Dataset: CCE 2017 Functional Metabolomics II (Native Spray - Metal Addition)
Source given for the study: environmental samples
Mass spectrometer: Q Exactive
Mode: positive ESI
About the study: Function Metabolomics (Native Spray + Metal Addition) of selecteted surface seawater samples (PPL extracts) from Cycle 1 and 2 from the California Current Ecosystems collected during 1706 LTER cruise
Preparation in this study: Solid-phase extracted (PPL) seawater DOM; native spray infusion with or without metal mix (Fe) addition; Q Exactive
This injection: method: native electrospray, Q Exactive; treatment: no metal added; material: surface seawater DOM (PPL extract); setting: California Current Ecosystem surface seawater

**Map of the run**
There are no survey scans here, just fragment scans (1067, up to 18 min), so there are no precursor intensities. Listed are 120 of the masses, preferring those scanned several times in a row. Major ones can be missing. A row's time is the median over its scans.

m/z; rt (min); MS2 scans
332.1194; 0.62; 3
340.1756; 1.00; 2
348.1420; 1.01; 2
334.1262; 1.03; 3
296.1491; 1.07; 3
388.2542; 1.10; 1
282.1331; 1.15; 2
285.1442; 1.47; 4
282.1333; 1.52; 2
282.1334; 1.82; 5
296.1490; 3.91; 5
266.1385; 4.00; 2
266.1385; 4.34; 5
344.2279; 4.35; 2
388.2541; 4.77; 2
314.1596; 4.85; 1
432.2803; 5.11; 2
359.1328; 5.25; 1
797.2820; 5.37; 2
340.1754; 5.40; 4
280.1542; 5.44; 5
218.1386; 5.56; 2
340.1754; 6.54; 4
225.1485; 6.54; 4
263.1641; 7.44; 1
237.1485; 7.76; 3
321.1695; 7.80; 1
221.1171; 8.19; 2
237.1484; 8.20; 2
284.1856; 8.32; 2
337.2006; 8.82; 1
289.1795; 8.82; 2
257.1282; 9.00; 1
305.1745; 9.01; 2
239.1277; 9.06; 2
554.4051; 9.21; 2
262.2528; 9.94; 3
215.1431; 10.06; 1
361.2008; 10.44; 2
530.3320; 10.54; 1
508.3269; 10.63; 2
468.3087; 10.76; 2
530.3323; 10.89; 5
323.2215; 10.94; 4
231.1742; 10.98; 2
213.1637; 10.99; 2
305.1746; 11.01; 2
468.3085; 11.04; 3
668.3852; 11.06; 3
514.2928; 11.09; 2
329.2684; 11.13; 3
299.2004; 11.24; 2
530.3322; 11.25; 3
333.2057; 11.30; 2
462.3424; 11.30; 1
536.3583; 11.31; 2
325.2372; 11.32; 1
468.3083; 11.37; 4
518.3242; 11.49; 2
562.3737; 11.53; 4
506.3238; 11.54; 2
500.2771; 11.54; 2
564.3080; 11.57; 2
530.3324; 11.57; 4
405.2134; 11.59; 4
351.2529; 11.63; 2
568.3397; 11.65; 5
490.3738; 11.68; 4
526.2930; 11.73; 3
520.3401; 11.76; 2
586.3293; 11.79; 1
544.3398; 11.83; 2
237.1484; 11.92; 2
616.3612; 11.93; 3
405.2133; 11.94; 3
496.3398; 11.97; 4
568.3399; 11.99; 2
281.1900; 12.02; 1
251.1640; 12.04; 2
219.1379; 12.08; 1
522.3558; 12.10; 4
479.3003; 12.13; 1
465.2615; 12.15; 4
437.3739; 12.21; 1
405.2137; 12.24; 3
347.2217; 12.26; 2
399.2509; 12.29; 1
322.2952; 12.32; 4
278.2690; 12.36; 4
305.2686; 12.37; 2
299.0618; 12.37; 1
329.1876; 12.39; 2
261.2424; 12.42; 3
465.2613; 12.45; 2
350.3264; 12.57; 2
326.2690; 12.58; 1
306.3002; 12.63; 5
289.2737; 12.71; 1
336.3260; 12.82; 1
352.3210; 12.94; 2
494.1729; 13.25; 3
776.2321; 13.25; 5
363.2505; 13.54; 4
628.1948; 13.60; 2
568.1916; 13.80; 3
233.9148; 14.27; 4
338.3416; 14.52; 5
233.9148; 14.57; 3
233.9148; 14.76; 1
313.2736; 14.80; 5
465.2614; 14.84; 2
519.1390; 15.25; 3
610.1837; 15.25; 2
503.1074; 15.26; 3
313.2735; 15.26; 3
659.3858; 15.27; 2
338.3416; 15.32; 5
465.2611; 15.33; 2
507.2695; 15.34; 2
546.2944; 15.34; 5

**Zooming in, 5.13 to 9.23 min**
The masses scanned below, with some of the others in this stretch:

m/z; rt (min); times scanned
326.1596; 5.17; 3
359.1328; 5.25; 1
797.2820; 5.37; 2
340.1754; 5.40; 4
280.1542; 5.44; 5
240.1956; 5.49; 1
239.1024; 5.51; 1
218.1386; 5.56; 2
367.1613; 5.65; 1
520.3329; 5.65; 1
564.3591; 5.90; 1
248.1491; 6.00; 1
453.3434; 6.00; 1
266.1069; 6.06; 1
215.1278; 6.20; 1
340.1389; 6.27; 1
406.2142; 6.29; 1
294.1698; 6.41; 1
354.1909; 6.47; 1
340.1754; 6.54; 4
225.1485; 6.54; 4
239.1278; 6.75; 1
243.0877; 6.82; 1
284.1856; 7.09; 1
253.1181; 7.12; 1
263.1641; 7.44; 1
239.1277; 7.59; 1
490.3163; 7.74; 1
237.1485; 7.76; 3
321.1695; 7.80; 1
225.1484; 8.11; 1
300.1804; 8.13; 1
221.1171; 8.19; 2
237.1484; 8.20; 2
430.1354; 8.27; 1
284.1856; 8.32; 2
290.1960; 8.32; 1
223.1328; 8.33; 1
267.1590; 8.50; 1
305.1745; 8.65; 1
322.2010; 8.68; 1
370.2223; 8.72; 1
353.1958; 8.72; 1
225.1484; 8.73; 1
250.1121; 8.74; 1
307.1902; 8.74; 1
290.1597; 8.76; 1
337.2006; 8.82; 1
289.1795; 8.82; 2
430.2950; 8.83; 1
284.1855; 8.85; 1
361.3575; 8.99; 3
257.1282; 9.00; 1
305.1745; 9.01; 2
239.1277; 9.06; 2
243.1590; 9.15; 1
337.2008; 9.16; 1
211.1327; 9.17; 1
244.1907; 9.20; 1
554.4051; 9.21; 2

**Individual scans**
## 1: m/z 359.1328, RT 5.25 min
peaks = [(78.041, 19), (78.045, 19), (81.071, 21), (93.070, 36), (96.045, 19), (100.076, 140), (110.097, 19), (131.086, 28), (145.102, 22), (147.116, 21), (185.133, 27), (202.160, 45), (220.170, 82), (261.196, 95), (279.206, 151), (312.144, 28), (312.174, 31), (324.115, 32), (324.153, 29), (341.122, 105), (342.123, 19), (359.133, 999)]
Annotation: By mass alone: 145.102 C11H13+, 131.086 C10H11+, 110.097 C7H12N+, 100.076 C5H10NO+, 96.045 C5H6NO+, 93.070 C7H9+, 81.071 C6H9+.

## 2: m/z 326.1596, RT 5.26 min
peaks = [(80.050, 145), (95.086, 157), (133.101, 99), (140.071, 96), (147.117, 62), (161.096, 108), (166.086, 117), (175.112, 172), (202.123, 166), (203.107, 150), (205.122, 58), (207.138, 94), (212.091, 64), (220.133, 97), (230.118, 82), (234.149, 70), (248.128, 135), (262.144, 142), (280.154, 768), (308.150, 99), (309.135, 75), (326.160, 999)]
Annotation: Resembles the [M+H]+ spectrum of 3-Pyrrolidineacetic acid, 2-carboxy-4-[(1Z,3E,5R)-5-carboxy-1-methyl-1,3-hexadien-1-yl]-, (2S,3S,4S)- (CC(=CC=CC(C)C(=O)O)C1CNC(C(=O)O)C1CC(=O)O, m/z 312.1442); the precursor differs by +CH2. Likely C16H23NO6, observed as [M+H]+. Likely change: one more CH2 (methylated form or homolog). The formula is firmer than the structure.
Peak formulas, by exact mass:
  326.160 C16H24NO6+ (precursor)
  308.150 C16H22NO5+ (loss of H2O)
  280.154 C15H22NO4+ (loss of CH2O2)
  262.144 C15H20NO3+ (loss of CH2O2 + H2O)
  248.128 C14H18NO3+ (loss of C2H6O3)
  234.149 C14H20NO2+ (loss of C2H4O4)
  230.118 C14H16NO2+
  220.133 C13H18NO2+ (loss of C3H6O4)
  212.091 C10H14NO4+ (loss of C6H10O2)
  207.138 C13H19O2+ (loss of C3H5NO4)
  203.107 C13H15O2+ (loss of C3H9NO4)
  202.123 C13H16NO+ (loss of C3H8O5)
  175.112 C12H15O+ (loss of C4H9NO5)
  166.086 C9H12NO2+ (loss of C7H12O4)
  161.096 C11H13O+ (loss of C5H11NO5)
  147.117 C11H15+ (loss of C5H9NO6)
  140.071 C7H10NO2+ (loss of C9H14O4)
  133.101 C10H13+ (loss of C6H11NO6)
  95.086 C7H11+
  80.050 C5H6N+

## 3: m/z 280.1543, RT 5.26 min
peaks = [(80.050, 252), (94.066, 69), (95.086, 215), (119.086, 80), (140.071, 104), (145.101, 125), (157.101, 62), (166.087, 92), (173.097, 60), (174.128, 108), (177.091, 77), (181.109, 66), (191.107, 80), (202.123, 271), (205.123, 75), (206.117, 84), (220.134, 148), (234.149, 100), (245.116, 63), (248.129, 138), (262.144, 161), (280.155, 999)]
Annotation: The ion is C15H22NO4+. Estimated probability 1.00.
Peak formulas, by exact mass:
  280.155 C15H22NO4+ (precursor)
  262.144 C15H20NO3+ (loss of H2O)
  248.129 C14H18NO3+ (loss of CH4O)
  234.149 C14H20NO2+ (loss of CH2O2)
  220.134 C13H18NO2+ (loss of C2H4O2)
  205.123 C13H17O2+ (loss of C2H5NO2)
  202.123 C13H16NO+ (loss of C2H6O3)
  191.107 C12H15O2+ (loss of C3H7NO2)
  177.091 C11H13O2+ (loss of C4H9NO2)
  174.128 C12H16N+ (loss of C3H6O4)
  173.097 C12H13O+ (loss of C3H9NO3)
  166.087 C9H12NO2+ (loss of C6H10O2)
  157.101 C12H13+ (loss of C3H9NO4)
  145.101 C11H13+ (loss of C4H9NO4)
  140.071 C7H10NO2+ (loss of C8H12O2)
  119.086 C9H11+ (loss of C6H11NO4)
  95.086 C7H11+ (loss of C8H11NO4)
  94.066 C6H8N+ (loss of C9H14O4)
  80.050 C5H6N+

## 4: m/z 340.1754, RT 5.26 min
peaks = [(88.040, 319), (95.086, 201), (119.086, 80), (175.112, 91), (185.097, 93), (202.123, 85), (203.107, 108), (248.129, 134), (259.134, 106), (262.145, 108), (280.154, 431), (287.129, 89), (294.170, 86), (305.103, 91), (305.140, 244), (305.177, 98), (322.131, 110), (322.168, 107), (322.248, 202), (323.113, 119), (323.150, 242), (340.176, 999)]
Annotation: The ion is C17H26NO6+. Estimated probability 0.99.
Peak formulas, by exact mass:
  340.176 C17H26NO6+ (precursor)
  323.150 C17H23O6+ (loss of NH3)
  305.140 C17H21O5+ (loss of H2O + NH3)
  294.170 C16H24NO4+ (loss of CH2O2)
  287.129 C17H19O4+ (loss of 2 H2O + NH3)
  280.154 C15H22NO4+ (loss of C2H4O2)
  262.145 C15H20NO3+ (loss of C2H6O3)
  259.134 C16H19O3+
  248.129 C14H18NO3+ (loss of C3H8O3)
  203.107 C13H15O2+ (loss of C4H11NO4)
  202.123 C13H16NO+ (loss of C4H10O5)
  185.097 C13H13O+
  175.112 C12H15O+ (loss of C5H11NO5)
  119.086 C9H11+
  95.086 C7H11+
  88.040 C3H6NO2+

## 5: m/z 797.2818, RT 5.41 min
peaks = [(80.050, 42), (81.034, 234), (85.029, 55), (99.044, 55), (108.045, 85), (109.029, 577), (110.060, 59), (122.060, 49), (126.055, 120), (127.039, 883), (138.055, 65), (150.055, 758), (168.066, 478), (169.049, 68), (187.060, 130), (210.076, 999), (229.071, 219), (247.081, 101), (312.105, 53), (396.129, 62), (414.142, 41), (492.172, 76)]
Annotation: Tentative composition C32H49N2O21+. Estimated probability 0.55.
Peak formulas, by exact mass:
  492.172 C20H30NO13+
  414.142 C18H24NO10+
  396.129 C18H22NO9+
  229.071 C10H13O6+
  210.076 C10H12NO4+
  187.060 C8H11O5+
  169.049 C8H9O4+
  168.066 C8H10NO3+
  150.055 C8H8NO2+
  138.055 C7H8NO2+
  127.039 C6H7O3+
  126.055 C6H8NO2+
  122.060 C7H8NO+
  110.060 C6H8NO+
  109.029 C6H5O2+
  108.045 C6H6NO+
  99.044 C5H7O2+
  85.029 C4H5O2+
  81.034 C5H5O+
  80.050 C5H6N+

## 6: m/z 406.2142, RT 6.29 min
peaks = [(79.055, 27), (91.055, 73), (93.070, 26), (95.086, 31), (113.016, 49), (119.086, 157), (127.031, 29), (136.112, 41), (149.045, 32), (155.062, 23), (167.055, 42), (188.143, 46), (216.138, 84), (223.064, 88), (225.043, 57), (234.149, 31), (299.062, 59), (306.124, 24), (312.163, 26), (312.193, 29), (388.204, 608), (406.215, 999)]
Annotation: Likely formula C23H32ClNO3 ([M+H]+, ion C23H33ClNO3+). Estimated probability 0.88.
Ranked candidates for C23H32ClNO3 [M+H]+:
  halichlorine, CC1C=CC(O)C=C(Cl)CCOC(=O)C2=CCC3CCCC4(CCCC14)N3C2: 0.18
  not listed: 0.82
Peak formulas, by exact mass:
  406.215 C23H33ClNO3+ (precursor)
  388.204 C23H31ClNO2+ (loss of H2O)
  234.149 C14H20NO2+ (loss of C9H13ClO)
  216.138 C14H18NO+ (loss of C9H15ClO2)
  188.143 C13H18N+
  136.112 C9H14N+
  127.031 C7H8Cl+
  119.086 C9H11+
  113.016 C6H6Cl+
  95.086 C7H11+
  93.070 C7H9+
  91.055 C7H7+
  79.055 C6H7+

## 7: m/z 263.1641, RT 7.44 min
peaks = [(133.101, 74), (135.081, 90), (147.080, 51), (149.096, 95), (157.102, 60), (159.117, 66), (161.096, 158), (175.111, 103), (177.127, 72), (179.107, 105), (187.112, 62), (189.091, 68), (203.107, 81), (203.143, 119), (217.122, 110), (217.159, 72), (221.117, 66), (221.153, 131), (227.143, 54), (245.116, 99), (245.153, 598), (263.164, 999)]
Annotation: The ion is C16H23O3+. Estimated probability 1.00.
Peak formulas, by exact mass:
  263.164 C16H23O3+ (precursor)
  227.143 C16H19O+ (loss of 2 H2O)
  221.117 C13H17O3+ (loss of C3H6)
  217.159 C15H21O+ (loss of CH2O2)
  217.122 C14H17O2+ (loss of C2H6O)
  203.143 C14H19O+ (loss of C2H4O2)
  203.107 C13H15O2+ (loss of C3H8O)
  189.091 C12H13O2+ (loss of C4H10O)
  187.112 C13H15O+ (loss of C3H8O2)
  179.107 C11H15O2+ (loss of C5H8O)
  177.127 C12H17O+ (loss of C4H6O2)
  161.096 C11H13O+ (loss of C5H10O2)
  159.117 C12H15+ (loss of C4H8O3)
  157.102 C12H13+ (loss of C4H10O3)
  149.096 C10H13O+ (loss of C6H10O2)
  147.080 C10H11O+ (loss of C6H12O2)
  135.081 C9H11O+ (loss of C7H12O2)
  133.101 C10H13+ (loss of C6H10O3)

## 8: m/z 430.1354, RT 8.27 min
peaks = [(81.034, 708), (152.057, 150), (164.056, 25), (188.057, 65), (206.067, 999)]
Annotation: Ranked ion formulas (unconfirmed): C19H28NO6S2+ 0.20. By mass alone: 81.034 C5H5O+.

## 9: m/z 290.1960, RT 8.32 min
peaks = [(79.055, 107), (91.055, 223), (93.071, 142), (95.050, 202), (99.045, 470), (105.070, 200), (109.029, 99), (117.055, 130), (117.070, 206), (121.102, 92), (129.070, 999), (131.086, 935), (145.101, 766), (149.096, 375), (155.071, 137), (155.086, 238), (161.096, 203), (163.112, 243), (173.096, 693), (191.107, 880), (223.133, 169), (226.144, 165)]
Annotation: Tentative composition C14H28NO5+. Another ion of the same compound would help confirm this. Estimated probability 0.64.
Peak formulas, by exact mass:
  226.144 C12H20NO3+
  223.133 C13H19O3+
  191.107 C12H15O2+
  173.096 C12H13O+
  163.112 C11H15O+
  161.096 C11H13O+
  155.086 C12H11+
  155.071 C8H11O3+
  149.096 C10H13O+
  145.101 C11H13+
  131.086 C10H11+
  129.070 C10H9+
  117.070 C9H9+
  117.055 C5H9O3+ (loss of C9H19NO2)
  109.029 C6H5O2+
  105.070 C8H9+
  99.045 C5H7O2+ (loss of C9H21NO3)
  95.050 C6H7O+
  93.071 C7H9+
  91.055 C7H7+
  79.055 C6H7+

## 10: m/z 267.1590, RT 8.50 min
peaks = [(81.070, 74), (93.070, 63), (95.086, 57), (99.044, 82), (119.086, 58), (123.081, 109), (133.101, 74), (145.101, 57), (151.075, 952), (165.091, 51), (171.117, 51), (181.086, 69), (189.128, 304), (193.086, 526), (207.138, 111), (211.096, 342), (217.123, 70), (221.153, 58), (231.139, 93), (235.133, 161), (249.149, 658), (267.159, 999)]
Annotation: The ion is C15H23O4+. Estimated probability 1.00.
Peak formulas, by exact mass:
  267.159 C15H23O4+ (precursor)
  249.149 C15H21O3+ (loss of H2O)
  235.133 C14H19O3+ (loss of CH4O)
  231.139 C15H19O2+ (loss of 2 H2O)
  217.123 C14H17O2+
  211.096 C11H15O4+ (loss of C4H8)
  207.138 C13H19O2+ (loss of C2H4O2)
  193.086 C11H13O3+ (loss of C4H10O)
  189.128 C13H17O+ (loss of C2H6O3)
  181.086 C10H13O3+ (loss of C5H10O)
  171.117 C13H15+
  165.091 C10H13O2+ (loss of C5H10O2)
  151.075 C9H11O2+ (loss of C6H12O2)
  145.101 C11H13+ (loss of C4H10O4)
  133.101 C10H13+ (loss of C5H10O4)
  123.081 C8H11O+ (loss of C7H12O3)
  119.086 C9H11+ (loss of C6H12O4)
  99.044 C5H7O2+ (loss of C10H16O2)
  95.086 C7H11+ (loss of C8H12O4)
  93.070 C7H9+ (loss of C8H14O4)
  81.070 C6H9+ (loss of C9H14O4)

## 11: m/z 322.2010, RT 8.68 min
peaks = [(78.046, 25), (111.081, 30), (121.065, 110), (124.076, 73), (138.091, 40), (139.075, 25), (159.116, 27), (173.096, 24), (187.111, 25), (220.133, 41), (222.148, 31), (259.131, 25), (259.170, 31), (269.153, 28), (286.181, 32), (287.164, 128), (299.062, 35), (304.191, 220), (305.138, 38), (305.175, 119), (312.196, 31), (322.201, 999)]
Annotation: The ion is C18H28NO4+. Estimated probability 1.00.
Peak formulas, by exact mass:
  322.201 C18H28NO4+ (precursor)
  305.175 C18H25O4+ (loss of NH3)
  304.191 C18H26NO3+ (loss of H2O)
  286.181 C18H24NO2+ (loss of 2 H2O)
  259.170 C17H23O2+ (loss of CH5NO2)
  220.133 C13H18NO2+ (loss of C5H10O2)
  173.096 C12H13O+ (loss of C6H15NO3)
  159.116 C12H15+ (loss of C6H13NO4)
  139.075 C8H11O2+ (loss of C10H17NO2)
  138.091 C8H12NO+ (loss of C10H16O3)
  124.076 C7H10NO+ (loss of C11H18O3)
  121.065 C8H9O+
  111.081 C7H11O+
  78.046 C6H6+•

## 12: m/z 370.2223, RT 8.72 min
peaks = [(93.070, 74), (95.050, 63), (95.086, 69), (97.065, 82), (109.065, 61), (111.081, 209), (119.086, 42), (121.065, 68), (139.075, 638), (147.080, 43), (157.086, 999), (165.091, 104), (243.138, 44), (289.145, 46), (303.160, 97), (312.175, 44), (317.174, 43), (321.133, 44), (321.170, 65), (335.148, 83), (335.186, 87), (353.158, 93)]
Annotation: Likely formula C19H28O6 ([M+NH4]+, ion C19H32NO6+). Estimated probability 0.98.
Peak formulas, by exact mass:
  335.186 C19H27O5+ (loss of H2O + NH3)
  321.170 C18H25O5+
  303.160 C18H23O4+
  289.145 C17H21O4+
  243.138 C16H19O2+
  165.091 C10H13O2+
  157.086 C8H13O3+
  147.080 C10H11O+
  139.075 C8H11O2+
  121.065 C8H9O+
  119.086 C9H11+
  111.081 C7H11O+
  109.065 C7H9O+
  97.065 C6H9O+
  95.086 C7H11+
  95.050 C6H7O+
  93.070 C7H9+

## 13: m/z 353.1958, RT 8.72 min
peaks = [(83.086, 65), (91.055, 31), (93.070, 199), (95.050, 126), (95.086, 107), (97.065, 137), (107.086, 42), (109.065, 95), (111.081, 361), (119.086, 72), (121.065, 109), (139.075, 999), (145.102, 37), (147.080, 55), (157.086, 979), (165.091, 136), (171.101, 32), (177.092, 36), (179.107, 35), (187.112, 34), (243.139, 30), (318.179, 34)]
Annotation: Elutes with scan 12, and together they fit one molecule, C19H28O6, as [M+NH4]+ there and [M+H]+ here. That would make the ion C19H29O6+.
Peak formulas, by exact mass:
  165.091 C10H13O2+ (loss of C9H16O4)
  157.086 C8H13O3+ (loss of C11H16O3)
  147.080 C10H11O+
  139.075 C8H11O2+
  121.065 C8H9O+
  119.086 C9H11+
  111.081 C7H11O+
  109.065 C7H9O+
  107.086 C8H11+
  97.065 C6H9O+
  95.086 C7H11+
  95.050 C6H7O+
  93.070 C7H9+
  83.086 C6H11+

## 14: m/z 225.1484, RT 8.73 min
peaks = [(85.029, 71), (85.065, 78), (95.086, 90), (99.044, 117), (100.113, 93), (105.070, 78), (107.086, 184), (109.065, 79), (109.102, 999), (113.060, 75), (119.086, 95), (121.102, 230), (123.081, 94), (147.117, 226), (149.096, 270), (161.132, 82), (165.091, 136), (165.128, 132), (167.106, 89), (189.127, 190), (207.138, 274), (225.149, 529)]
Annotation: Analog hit: 7-methylidene-10-oxo-4-propan-2-ylundec-5-enoic acid | C=C(C=CC(CCC(=O)O)C(C)C)CCC(C)=O | [M+H]+ | delta -28.0313 | -C2H4. That gives C13H20O3 ([M+H]+). The link is tentative.
Peak formulas, by exact mass:
  225.149 C13H21O3+ (precursor)
  207.138 C13H19O2+ (loss of H2O)
  189.127 C13H17O+ (loss of 2 H2O)
  167.106 C10H15O2+ (loss of C3H6O)
  165.128 C11H17O+ (loss of C2H4O2)
  165.091 C10H13O2+ (loss of C3H8O)
  161.132 C12H17+ (loss of CH2O2 + H2O)
  149.096 C10H13O+ (loss of C3H8O2)
  147.117 C11H15+ (loss of C2H6O3)
  123.081 C8H11O+ (loss of C5H10O2)
  119.086 C9H11+ (loss of C4H10O3)
  113.060 C6H9O2+ (loss of C7H12O)
  109.102 C8H13+ (loss of C5H8O3)
  109.065 C7H9O+ (loss of C6H12O2)
  107.086 C8H11+ (loss of C5H10O3)
  105.070 C8H9+ (loss of C5H12O3)
  99.044 C5H7O2+ (loss of C8H14O)
  95.086 C7H11+ (loss of C6H10O3)
  85.065 C5H9O+ (loss of C8H12O2)

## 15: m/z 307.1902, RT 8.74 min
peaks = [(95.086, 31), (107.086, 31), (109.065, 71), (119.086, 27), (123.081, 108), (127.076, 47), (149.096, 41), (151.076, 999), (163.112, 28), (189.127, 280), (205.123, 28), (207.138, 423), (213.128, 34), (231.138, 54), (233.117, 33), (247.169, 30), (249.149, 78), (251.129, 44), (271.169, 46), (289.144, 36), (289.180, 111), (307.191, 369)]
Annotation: The ion is C18H27O4+. Estimated probability 1.00.
Peak formulas, by exact mass:
  307.191 C18H27O4+ (precursor)
  289.180 C18H25O3+ (loss of H2O)
  271.169 C18H23O2+ (loss of 2 H2O)
  251.129 C14H19O4+ (loss of C4H8)
  249.149 C15H21O3+ (loss of C3H6O)
  231.138 C15H19O2+ (loss of C3H8O2)
  207.138 C13H19O2+ (loss of C5H8O2)
  189.127 C13H17O+ (loss of C5H10O3)
  151.076 C9H11O2+ (loss of C9H16O2)
  149.096 C10H13O+ (loss of C8H14O3)
  127.076 C7H11O2+ (loss of C11H16O2)
  123.081 C8H11O+ (loss of C10H16O3)
  109.065 C7H9O+ (loss of C11H18O3)

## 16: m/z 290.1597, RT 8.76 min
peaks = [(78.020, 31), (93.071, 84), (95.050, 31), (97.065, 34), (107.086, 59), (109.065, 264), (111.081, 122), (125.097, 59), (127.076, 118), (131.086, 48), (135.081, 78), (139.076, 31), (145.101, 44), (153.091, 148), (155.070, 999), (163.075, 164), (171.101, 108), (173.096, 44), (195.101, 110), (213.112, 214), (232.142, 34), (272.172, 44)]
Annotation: Likely formula C13H20O6 ([M+NH4]+, ion C13H24NO6+). Estimated probability 0.95.
Peak formulas, by exact mass:
  213.112 C11H17O4+ (loss of C2H7NO2)
  173.096 C12H13O+
  171.101 C9H15O3+ (loss of C4H9NO3)
  163.075 C10H11O2+
  155.070 C8H11O3+ (loss of C5H13NO3)
  153.091 C9H13O2+ (loss of C4H11NO4)
  145.101 C11H13+
  135.081 C9H11O+
  131.086 C10H11+
  127.076 C7H11O2+ (loss of C6H13NO4)
  125.097 C8H13O+ (loss of C5H11NO5)
  111.081 C7H11O+ (loss of C6H13NO5)
  109.065 C7H9O+ (loss of C6H15NO5)
  107.086 C8H11+ (loss of C5H13NO6)
  93.071 C7H9+ (loss of C6H15NO6)

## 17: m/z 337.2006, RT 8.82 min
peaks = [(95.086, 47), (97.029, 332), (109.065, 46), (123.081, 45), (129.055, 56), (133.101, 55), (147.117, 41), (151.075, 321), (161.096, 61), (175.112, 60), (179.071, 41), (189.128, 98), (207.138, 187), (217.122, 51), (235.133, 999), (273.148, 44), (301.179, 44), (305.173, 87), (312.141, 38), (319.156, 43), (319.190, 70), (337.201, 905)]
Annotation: The ion is C19H29O5+. Estimated probability 1.00.
Peak formulas, by exact mass:
  337.201 C19H29O5+ (precursor)
  235.133 C14H19O3+ (loss of C5H10O2)
  207.138 C13H19O2+ (loss of C6H10O3)
  189.128 C13H17O+ (loss of C6H12O4)
  179.071 C10H11O3+ (loss of C9H18O2)
  175.112 C12H15O+ (loss of C7H14O4)
  161.096 C11H13O+ (loss of C8H16O4)
  151.075 C9H11O2+ (loss of C10H18O3)
  147.117 C11H15+ (loss of C8H14O5)
  133.101 C10H13+
  129.055 C6H9O3+
  123.081 C8H11O+
  109.065 C7H9O+
  97.029 C5H5O2+
  95.086 C7H11+

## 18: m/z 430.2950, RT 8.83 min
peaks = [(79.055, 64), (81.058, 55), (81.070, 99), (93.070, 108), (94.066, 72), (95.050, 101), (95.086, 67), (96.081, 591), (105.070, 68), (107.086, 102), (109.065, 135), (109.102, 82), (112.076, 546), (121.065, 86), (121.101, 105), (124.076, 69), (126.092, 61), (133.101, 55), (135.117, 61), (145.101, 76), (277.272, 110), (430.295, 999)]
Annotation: The ion is C26H40NO4+. Estimated probability 1.00.
Peak formulas, by exact mass:
  430.295 C26H40NO4+ (precursor)
  145.101 C11H13+
  135.117 C10H15+
  133.101 C10H13+
  126.092 C7H12NO+
  124.076 C7H10NO+
  121.065 C8H9O+
  112.076 C6H10NO+
  109.102 C8H13+
  109.065 C7H9O+
  107.086 C8H11+
  105.070 C8H9+
  96.081 C6H10N+
  95.086 C7H11+
  95.050 C6H7O+
  94.066 C6H8N+
  93.070 C7H9+
  81.070 C6H9+
  79.055 C6H7+

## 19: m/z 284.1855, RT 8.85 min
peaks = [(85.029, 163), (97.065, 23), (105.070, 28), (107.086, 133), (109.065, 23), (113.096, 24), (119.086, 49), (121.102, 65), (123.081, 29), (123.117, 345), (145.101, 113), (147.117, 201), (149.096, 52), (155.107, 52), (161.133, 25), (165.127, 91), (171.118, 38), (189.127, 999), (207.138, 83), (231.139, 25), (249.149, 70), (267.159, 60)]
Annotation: The ion is C15H26NO4+. Estimated probability 1.00.
Peak formulas, by exact mass:
  267.159 C15H23O4+ (loss of NH3)
  249.149 C15H21O3+ (loss of H2O + NH3)
  207.138 C13H19O2+ (loss of C2H7NO2)
  189.127 C13H17O+
  165.127 C11H17O+ (loss of C4H9NO3)
  155.107 C9H15O2+ (loss of C6H11NO2)
  149.096 C10H13O+ (loss of C5H13NO3)
  147.117 C11H15+ (loss of C4H11NO4)
  145.101 C11H13+
  123.117 C9H15+ (loss of C6H11NO4)
  119.086 C9H11+ (loss of C6H15NO4)
  107.086 C8H11+ (loss of C7H15NO4)
  85.029 C4H5O2+ (loss of C11H21NO2)

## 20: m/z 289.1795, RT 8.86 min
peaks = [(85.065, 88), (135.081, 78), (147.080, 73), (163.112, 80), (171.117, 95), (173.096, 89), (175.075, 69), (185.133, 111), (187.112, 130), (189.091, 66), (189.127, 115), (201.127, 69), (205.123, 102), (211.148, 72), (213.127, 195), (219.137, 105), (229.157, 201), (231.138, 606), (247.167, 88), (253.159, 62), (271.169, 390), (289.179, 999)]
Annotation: The ion is C18H25O3+. Estimated probability 1.00.
Peak formulas, by exact mass:
  289.179 C18H25O3+ (precursor)
  253.159 C18H21O+ (loss of 2 H2O)
  231.138 C15H19O2+ (loss of C3H6O)
  213.127 C15H17O+ (loss of C3H8O2)
  205.123 C13H17O2+ (loss of C5H8O)
  189.127 C13H17O+ (loss of C5H8O2)
  189.091 C12H13O2+ (loss of C6H12O)
  187.112 C13H15O+ (loss of C5H10O2)
  185.133 C14H17+ (loss of C4H8O3)
  175.075 C11H11O2+ (loss of C7H14O)
  173.096 C12H13O+ (loss of C6H12O2)
  171.117 C13H15+ (loss of C5H10O3)
  163.112 C11H15O+ (loss of C7H10O2)
  147.080 C10H11O+ (loss of C8H14O2)
  135.081 C9H11O+ (loss of C9H14O2)
  85.065 C5H9O+

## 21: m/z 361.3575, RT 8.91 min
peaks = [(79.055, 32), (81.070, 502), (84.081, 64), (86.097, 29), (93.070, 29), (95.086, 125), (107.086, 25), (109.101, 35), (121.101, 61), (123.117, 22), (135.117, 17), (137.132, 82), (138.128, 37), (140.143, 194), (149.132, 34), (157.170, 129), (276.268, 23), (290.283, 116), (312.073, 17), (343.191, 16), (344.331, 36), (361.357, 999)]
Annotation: Likely formula C24H44N2 ([M+H]+, ion C24H45N2+). Estimated probability 0.97.
Ranked candidates for C24H44N2 [M+H]+:
  CC(C)=CCCC(C)=CCCC(C)=CCN(CC=C(C)C)CCCCN (in silico): 0.21
  not listed: 0.79
Peak formulas, by exact mass:
  361.357 C24H45N2+ (precursor)
  157.170 C9H21N2+
  149.132 C11H17+
  140.143 C9H18N+
  138.128 C9H16N+
  137.132 C10H17+
  123.117 C9H15+
  109.101 C8H13+
  107.086 C8H11+
  95.086 C7H11+
  93.070 C7H9+
  86.097 C5H12N+
  84.081 C5H10N+
  81.070 C6H9+
  79.055 C6H7+

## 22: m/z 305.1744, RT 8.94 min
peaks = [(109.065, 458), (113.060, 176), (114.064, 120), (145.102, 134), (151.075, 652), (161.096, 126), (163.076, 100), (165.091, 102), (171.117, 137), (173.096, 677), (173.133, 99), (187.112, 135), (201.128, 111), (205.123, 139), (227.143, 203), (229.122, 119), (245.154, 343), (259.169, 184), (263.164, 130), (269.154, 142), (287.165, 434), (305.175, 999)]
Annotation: The ion is C18H25O4+. Estimated probability 1.00.
Peak formulas, by exact mass:
  305.175 C18H25O4+ (precursor)
  287.165 C18H23O3+ (loss of H2O)
  269.154 C18H21O2+ (loss of 2 H2O)
  259.169 C17H23O2+ (loss of CH2O2)
  245.154 C16H21O2+ (loss of C2H4O2)
  229.122 C15H17O2+ (loss of C3H8O2)
  227.143 C16H19O+ (loss of C2H6O3)
  205.123 C13H17O2+ (loss of C5H8O2)
  201.128 C14H17O+ (loss of C4H8O3)
  187.112 C13H15O+ (loss of C5H10O3)
  173.133 C13H17+ (loss of C5H8O4)
  173.096 C12H13O+ (loss of C6H12O3)
  171.117 C13H15+ (loss of C5H10O4)
  165.091 C10H13O2+ (loss of C8H12O2)
  163.076 C10H11O2+ (loss of C8H14O2)
  161.096 C11H13O+ (loss of C7H12O3)
  151.075 C9H11O2+ (loss of C9H14O2)
  145.102 C11H13+ (loss of C7H12O4)
  113.060 C6H9O2+ (loss of C12H16O2)
  109.065 C7H9O+ (loss of C11H16O3)

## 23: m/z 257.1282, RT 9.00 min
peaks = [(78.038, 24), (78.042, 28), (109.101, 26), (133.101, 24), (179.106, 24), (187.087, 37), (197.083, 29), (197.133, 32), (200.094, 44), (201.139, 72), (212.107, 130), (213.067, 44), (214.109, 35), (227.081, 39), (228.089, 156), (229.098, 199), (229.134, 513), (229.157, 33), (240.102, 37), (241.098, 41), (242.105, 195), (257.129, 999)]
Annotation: The ion is C15H17N2O2+. Estimated probability 1.00.
Peak formulas, by exact mass:
  257.129 C15H17N2O2+ (precursor)
  241.098 C14H13N2O2+ (loss of CH4)
  240.102 C15H14NO2+ (loss of NH3)
  229.134 C14H17N2O+ (loss of CO)
  229.098 C13H13N2O2+ (loss of C2H4)
  227.081 C13H11N2O2+ (loss of C2H6)
  213.067 C12H9N2O2+ (loss of C3H8)
  212.107 C14H14NO+ (loss of CH3NO)
  201.139 C13H17N2+ (loss of C2O2)
  187.087 C11H11N2O+ (loss of C4H6O)
  133.101 C10H13+ (loss of C5H4N2O2)
  109.101 C8H13+ (loss of C7H4N2O2)

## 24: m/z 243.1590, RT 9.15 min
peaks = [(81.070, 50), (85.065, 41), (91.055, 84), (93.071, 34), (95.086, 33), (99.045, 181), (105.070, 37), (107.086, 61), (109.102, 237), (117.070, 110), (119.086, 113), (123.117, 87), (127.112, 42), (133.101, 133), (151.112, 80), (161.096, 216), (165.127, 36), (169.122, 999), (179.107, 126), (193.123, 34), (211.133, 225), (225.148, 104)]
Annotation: Likely formula C13H22O4 ([M+H]+, ion C13H23O4+). Estimated probability 0.86.
Peak formulas, by exact mass:
  225.148 C13H21O3+ (loss of H2O)
  211.133 C12H19O3+ (loss of CH4O)
  179.107 C11H15O2+
  169.122 C10H17O2+ (loss of C3H6O2)
  161.096 C11H13O+
  151.112 C10H15O+ (loss of C3H8O3)
  133.101 C10H13+
  127.112 C8H15O+ (loss of C5H8O3)
  123.117 C9H15+ (loss of C4H8O4)
  119.086 C9H11+
  117.070 C9H9+
  109.102 C8H13+ (loss of C5H10O4)
  107.086 C8H11+ (loss of C5H12O4)
  99.045 C5H7O2+ (loss of C8H16O2)
  91.055 C7H7+
  85.065 C5H9O+ (loss of C8H14O3)
  81.070 C6H9+ (loss of C7H14O4)

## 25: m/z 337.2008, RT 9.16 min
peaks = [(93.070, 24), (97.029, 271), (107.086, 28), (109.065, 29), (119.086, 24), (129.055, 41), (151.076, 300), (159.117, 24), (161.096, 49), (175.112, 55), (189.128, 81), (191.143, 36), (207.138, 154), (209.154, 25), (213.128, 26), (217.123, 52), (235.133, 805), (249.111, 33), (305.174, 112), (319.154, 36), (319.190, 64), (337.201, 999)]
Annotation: The ion is C19H29O5+. Estimated probability 1.00.
Peak formulas, by exact mass:
  337.201 C19H29O5+ (precursor)
  235.133 C14H19O3+ (loss of C5H10O2)
  217.123 C14H17O2+ (loss of C5H12O3)
  207.138 C13H19O2+ (loss of C6H10O3)
  191.143 C13H19O+ (loss of C6H10O4)
  189.128 C13H17O+ (loss of C6H12O4)
  175.112 C12H15O+ (loss of C7H14O4)
  161.096 C11H13O+ (loss of C8H16O4)
  151.076 C9H11O2+ (loss of C10H18O3)
  129.055 C6H9O3+
  97.029 C5H5O2+

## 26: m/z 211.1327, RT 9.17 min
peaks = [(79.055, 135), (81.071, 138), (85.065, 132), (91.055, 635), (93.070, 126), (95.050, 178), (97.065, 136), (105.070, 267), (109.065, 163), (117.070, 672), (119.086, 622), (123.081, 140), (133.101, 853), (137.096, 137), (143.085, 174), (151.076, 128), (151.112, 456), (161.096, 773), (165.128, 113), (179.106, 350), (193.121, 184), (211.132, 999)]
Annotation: The ion is C12H19O3+. Estimated probability 1.00.
Peak formulas, by exact mass:
  211.132 C12H19O3+ (precursor)
  179.106 C11H15O2+ (loss of CH4O)
  165.128 C11H17O+ (loss of CH2O2)
  161.096 C11H13O+
  151.112 C10H15O+ (loss of C2H4O2)
  151.076 C9H11O2+ (loss of C3H8O)
  143.085 C11H11+
  137.096 C9H13O+ (loss of C3H6O2)
  133.101 C10H13+ (loss of C2H6O3)
  123.081 C8H11O+ (loss of C4H8O2)
  119.086 C9H11+ (loss of C3H8O3)
  117.070 C9H9+
  109.065 C7H9O+ (loss of C5H10O2)
  105.070 C8H9+ (loss of C4H10O3)
  97.065 C6H9O+ (loss of C6H10O2)
  95.050 C6H7O+ (loss of C6H12O2)
  93.070 C7H9+ (loss of C5H10O3)
  91.055 C7H7+ (loss of C5H12O3)
  85.065 C5H9O+ (loss of C7H10O2)
  81.071 C6H9+ (loss of C6H10O3)
  79.055 C6H7+ (loss of C6H12O3)

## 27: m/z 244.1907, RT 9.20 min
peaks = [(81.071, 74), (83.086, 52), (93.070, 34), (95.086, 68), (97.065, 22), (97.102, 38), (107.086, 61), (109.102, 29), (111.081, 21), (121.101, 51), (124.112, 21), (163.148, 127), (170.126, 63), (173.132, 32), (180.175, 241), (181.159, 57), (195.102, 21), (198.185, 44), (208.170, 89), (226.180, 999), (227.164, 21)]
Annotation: Likely formula C13H25NO3 ([M+H]+, ion C13H26NO3+). Estimated probability 0.98. Likely class: Fatty Acyls.
Ranked candidates for C13H25NO3 [M+H]+:
  13-amino-13-oxotridecanoic acid, NC(=O)CCCCCCCCCCCC(=O)O (in silico): 0.21
  not listed: 0.79
Peak formulas, by exact mass:
  226.180 C13H24NO2+ (loss of H2O)
  208.170 C13H22NO+ (loss of 2 H2O)
  198.185 C12H24NO+ (loss of CH2O2)
  181.159 C12H21O+ (loss of CH5NO2)
  180.175 C12H22N+ (loss of CH2O2 + H2O)
  163.148 C12H19+
  107.086 C8H11+
  95.086 C7H11+ (loss of C6H15NO3)
  83.086 C6H11+ (loss of C7H15NO3)
  81.071 C6H9+ (loss of C7H17NO3)

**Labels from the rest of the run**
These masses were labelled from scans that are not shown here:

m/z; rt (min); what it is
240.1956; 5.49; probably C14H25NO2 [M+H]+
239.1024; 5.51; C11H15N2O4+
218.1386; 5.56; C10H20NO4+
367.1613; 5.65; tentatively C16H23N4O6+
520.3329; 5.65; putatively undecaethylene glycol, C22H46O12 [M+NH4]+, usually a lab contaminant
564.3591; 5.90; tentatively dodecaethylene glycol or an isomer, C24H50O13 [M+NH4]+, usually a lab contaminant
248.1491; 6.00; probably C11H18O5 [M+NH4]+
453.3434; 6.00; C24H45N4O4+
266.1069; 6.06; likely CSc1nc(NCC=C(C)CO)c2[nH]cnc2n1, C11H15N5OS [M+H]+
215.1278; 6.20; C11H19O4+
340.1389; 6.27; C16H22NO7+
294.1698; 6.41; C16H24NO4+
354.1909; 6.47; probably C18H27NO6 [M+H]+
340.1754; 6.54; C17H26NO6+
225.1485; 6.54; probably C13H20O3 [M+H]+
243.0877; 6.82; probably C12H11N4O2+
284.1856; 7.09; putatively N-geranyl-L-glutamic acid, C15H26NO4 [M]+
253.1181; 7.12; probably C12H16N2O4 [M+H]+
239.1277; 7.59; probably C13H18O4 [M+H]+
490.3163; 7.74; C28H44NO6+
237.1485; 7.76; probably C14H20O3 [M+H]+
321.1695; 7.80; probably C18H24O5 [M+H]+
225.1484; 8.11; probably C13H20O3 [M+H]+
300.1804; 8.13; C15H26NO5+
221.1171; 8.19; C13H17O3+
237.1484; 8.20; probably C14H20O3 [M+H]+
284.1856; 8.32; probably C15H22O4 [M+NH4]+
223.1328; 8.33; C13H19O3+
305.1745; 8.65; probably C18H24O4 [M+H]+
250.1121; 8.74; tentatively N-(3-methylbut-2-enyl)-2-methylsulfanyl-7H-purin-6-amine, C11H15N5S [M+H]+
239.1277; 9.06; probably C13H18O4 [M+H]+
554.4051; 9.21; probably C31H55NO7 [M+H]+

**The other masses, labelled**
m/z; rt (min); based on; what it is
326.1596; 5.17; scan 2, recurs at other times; probably C16H23NO6 [M+H]+ (perhaps background, or a peak's tail)
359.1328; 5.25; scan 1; not assigned
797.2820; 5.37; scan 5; tentatively C32H49N2O21+
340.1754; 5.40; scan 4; C17H26NO6+
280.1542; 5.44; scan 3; C15H22NO4+
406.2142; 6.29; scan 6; probably C23H32ClNO3 [M+H]+
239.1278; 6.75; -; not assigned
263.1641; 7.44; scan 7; C16H23O3+
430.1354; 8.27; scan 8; not assigned
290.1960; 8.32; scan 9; tentatively C14H28NO5+
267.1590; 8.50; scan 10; C15H23O4+
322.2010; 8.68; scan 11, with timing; probably [M+NH4]+ of the molecule that gives 305.1745 (C18H24O4)
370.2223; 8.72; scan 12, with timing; probably [M+NH4]+ of the molecule that gives 353.1958 (C19H28O6)
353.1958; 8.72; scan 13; probably C19H28O6 [M+H]+
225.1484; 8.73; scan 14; probably C13H20O3 [M+H]+
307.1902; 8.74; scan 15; C18H27O4+
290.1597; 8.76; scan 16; probably C13H20O6 [M+NH4]+
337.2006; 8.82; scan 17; C19H29O5+
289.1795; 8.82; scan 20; C18H25O3+
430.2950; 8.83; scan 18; C26H40NO4+
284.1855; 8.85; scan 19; C15H26NO4+
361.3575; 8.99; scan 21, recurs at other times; probably C24H44N2 [M+H]+ (perhaps background, or a peak's tail)
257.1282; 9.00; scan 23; C15H17N2O2+
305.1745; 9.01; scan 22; C18H25O4+
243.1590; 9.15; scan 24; probably C13H22O4 [M+H]+
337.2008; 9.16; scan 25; C19H29O5+
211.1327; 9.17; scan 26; C12H19O3+
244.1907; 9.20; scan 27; probably C13H25NO3 [M+H]+

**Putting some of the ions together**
- At 8.65 min, 2 masses probably come from one molecule, C18H24O4: 305.1745 [M+H]+ and 322.2010 [M+NH4]+.
- At 8.72 min, 2 masses probably come from one molecule, C19H28O6: 353.1958 [M+H]+ and 370.2223 [M+NH4]+.